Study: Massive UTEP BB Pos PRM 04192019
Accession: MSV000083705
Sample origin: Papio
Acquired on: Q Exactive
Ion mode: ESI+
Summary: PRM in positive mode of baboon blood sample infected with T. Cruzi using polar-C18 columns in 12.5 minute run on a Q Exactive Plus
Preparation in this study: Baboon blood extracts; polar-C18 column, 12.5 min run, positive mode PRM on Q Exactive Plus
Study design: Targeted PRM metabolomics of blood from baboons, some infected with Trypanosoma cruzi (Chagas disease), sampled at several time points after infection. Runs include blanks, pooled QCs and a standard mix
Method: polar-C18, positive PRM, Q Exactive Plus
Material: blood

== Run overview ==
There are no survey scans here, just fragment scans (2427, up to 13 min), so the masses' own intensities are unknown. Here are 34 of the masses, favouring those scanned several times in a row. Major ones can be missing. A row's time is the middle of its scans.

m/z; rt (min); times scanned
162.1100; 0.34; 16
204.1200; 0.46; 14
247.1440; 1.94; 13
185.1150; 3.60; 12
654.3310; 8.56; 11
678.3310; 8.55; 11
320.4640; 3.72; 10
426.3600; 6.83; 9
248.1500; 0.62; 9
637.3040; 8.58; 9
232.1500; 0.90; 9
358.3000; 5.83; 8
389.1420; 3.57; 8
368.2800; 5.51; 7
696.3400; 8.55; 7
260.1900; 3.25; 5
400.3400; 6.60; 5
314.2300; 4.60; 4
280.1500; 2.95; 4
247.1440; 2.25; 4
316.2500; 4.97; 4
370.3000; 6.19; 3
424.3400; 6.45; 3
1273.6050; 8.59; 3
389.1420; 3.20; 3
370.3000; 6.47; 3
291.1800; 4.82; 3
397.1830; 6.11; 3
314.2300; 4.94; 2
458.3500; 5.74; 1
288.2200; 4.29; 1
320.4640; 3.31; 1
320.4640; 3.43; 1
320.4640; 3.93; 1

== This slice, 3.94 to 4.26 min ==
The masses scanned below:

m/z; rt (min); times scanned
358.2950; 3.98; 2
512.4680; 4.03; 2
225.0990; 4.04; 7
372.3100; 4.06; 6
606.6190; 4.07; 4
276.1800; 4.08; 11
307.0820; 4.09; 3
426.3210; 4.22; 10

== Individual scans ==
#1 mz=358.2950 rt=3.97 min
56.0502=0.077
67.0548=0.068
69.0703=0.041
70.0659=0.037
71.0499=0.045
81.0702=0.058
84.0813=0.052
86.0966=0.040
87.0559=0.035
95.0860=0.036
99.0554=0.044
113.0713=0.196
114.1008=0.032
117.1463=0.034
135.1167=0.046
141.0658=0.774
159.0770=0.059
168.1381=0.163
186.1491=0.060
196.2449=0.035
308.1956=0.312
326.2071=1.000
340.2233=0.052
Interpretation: Ion formula probably C20H40NO4+. A better scan would help confirm this. Some main peaks are unassigned, so the spectrum may be mixed.

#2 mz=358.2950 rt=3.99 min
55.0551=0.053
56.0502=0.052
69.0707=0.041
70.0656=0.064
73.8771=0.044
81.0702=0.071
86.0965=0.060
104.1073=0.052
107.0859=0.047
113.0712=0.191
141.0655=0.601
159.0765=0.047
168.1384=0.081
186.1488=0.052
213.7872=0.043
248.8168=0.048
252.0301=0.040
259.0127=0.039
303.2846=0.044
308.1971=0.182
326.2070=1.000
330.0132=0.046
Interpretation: Ion formula probably C20H40NO4+. A better scan would help confirm this. Some main peaks are unassigned, so the spectrum may be mixed.

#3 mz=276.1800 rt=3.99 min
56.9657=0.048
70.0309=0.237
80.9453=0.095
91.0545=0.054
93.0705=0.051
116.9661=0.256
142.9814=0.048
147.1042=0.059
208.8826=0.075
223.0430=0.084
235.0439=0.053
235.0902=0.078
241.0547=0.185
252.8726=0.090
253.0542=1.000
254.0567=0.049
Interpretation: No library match. No formula scored well. Small ions: 93.0705 C7H9+, 91.0545 C7H7+.

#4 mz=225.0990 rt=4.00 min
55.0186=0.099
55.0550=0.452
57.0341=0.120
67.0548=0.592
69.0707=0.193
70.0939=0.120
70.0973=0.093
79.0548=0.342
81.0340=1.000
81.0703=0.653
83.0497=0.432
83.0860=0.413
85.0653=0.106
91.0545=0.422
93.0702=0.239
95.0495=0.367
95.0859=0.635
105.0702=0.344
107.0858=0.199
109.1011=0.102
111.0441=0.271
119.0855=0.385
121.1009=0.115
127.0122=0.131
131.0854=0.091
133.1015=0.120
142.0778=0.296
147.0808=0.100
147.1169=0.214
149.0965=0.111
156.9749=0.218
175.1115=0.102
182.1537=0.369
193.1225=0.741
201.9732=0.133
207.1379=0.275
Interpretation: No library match. No formula scored well. Small ions: 95.0859 C7H11+, 91.0545 C7H7+, 81.0703 C6H9+, 67.0548 C5H7+, 55.0550 C4H7+.

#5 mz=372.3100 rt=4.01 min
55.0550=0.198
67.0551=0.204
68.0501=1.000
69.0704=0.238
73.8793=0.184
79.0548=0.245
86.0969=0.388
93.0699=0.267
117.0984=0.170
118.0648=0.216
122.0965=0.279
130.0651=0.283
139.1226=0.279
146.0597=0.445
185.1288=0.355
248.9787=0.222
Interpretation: Ion formula probably C21H42NO4+. A better scan would help confirm this. Estimated probability 0.79.

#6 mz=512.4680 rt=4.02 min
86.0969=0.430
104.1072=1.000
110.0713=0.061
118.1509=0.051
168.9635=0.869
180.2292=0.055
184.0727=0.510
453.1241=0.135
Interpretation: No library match. No formula scored well. Small ions: 104.1072 C5H14NO+, 86.0969 C5H12N+.

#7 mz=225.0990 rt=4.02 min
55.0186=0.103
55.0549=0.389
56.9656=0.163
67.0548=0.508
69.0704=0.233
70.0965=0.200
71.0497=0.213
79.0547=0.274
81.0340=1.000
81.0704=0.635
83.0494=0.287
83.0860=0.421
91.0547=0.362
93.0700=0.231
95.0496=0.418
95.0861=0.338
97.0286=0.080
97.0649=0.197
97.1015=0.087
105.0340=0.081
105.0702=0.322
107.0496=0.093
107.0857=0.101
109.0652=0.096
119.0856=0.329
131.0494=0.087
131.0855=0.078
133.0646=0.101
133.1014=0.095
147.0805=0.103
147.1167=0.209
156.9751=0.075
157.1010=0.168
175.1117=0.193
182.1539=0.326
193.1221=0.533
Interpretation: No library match. No formula scored well. Small ions: 91.0547 C7H7+, 83.0860 C6H11+, 81.0704 C6H9+, 67.0548 C5H7+, 55.0549 C4H7+.

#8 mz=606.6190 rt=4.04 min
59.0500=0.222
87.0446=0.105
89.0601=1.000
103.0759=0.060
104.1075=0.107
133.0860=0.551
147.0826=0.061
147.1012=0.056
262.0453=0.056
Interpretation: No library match. No formula scored well. Small ions: 104.1075 C5H14NO+, 89.0601 C4H9O2+, 87.0446 C4H7O2+, 59.0500 C3H7O+.

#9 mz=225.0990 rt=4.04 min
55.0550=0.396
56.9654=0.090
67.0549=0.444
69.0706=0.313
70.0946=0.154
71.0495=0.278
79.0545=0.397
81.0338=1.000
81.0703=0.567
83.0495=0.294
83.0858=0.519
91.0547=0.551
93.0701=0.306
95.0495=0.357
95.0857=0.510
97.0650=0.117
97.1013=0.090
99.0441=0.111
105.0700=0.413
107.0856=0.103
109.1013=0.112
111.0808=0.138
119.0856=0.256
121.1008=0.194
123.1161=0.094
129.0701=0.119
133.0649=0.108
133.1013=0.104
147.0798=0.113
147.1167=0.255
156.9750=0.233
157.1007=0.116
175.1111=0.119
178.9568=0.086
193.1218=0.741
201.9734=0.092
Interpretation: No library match. No formula scored well. Small ions: 95.0857 C7H11+, 91.0547 C7H7+, 83.0858 C6H11+, 81.0703 C6H9+, 67.0549 C5H7+.

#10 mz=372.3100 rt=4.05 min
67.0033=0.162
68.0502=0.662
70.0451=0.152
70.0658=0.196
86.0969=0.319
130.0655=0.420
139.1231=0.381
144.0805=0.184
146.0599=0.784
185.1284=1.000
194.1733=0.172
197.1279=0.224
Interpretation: Ion formula probably C21H42NO4+. A better scan would help confirm this.

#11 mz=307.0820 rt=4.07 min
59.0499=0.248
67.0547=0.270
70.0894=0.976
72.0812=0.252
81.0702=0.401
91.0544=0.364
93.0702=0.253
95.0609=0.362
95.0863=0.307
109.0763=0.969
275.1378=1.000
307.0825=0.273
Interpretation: Ion formula probably C16H11N4O3+. A better scan would help confirm this.

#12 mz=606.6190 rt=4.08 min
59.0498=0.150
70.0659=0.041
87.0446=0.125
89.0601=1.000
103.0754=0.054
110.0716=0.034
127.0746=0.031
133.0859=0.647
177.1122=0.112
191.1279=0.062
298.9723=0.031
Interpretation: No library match. No formula scored well. Small ions: 89.0601 C4H9O2+, 87.0446 C4H7O2+, 59.0498 C3H7O+.

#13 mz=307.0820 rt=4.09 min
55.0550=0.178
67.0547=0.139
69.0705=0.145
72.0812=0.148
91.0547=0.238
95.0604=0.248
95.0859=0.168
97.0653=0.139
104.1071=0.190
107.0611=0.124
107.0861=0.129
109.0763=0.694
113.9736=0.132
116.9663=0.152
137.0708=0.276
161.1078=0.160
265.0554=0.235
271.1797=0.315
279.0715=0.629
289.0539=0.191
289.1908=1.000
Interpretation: Ion formula probably C15H15O7+. A better scan would help confirm this.

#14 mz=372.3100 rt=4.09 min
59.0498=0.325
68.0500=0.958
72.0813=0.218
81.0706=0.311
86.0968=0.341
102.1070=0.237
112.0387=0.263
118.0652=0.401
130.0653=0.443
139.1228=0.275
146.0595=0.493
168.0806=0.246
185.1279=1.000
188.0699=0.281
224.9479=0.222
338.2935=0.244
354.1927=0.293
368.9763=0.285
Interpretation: Ion formula probably C21H42NO4+. A better scan would help confirm this.

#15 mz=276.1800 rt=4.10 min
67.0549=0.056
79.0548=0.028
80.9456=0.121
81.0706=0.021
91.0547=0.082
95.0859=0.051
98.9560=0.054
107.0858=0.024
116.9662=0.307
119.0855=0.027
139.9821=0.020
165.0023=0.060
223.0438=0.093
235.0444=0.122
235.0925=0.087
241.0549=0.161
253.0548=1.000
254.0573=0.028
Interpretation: Ion formula probably C13H26NO5+. This spectrum alone may not be enough to confirm it. Some main peaks are unassigned, so the spectrum may be mixed.

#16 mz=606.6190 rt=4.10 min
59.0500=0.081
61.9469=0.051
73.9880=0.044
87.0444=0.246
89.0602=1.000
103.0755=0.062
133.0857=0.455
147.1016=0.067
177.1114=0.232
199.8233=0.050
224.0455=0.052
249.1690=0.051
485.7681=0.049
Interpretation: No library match. No formula scored well. Small ions: 89.0602 C4H9O2+, 87.0444 C4H7O2+, 59.0500 C3H7O+.

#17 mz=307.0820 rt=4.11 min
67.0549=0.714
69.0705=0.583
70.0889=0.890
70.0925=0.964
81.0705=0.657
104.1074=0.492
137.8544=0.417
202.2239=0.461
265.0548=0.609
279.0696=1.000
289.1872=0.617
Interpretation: The ion is C16H11N4O3+. A better scan would help confirm this.

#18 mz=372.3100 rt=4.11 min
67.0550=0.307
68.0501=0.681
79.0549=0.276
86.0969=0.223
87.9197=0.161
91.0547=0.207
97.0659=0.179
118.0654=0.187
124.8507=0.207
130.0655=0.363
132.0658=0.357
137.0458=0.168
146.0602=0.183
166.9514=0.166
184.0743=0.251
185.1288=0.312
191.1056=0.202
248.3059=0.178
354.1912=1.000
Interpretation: Ion formula probably C21H42NO4+. A better scan would help confirm this. Estimated probability 0.82.

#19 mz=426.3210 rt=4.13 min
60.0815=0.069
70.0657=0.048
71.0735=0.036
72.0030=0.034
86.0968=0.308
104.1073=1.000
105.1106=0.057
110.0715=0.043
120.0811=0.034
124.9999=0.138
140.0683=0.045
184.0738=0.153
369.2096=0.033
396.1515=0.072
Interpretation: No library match. No formula scored well. Small ions: 104.1073 C5H14NO+, 86.0968 C5H12N+, 60.0815 C3H10N+.

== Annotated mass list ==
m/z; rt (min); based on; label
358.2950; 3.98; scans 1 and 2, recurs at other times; tentatively C20H40NO4+ (the spectrum may be mixed) (perhaps background, or a peak's tail)
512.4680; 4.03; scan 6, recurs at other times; unassigned (perhaps background, or a peak's tail)
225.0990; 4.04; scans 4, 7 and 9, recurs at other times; unassigned (perhaps background, or a peak's tail)
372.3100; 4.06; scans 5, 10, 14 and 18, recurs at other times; tentatively C21H42NO4+ (perhaps background, or a peak's tail)
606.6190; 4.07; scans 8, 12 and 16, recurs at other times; unassigned (perhaps background, or a peak's tail)
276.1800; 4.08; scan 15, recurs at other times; tentatively C13H26NO5+ (the spectrum may be mixed) (perhaps background, or a peak's tail)
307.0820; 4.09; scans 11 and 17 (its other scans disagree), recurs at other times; tentatively C16H11N4O3+ (perhaps background, or a peak's tail)
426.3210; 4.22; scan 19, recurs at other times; unassigned (perhaps background, or a peak's tail)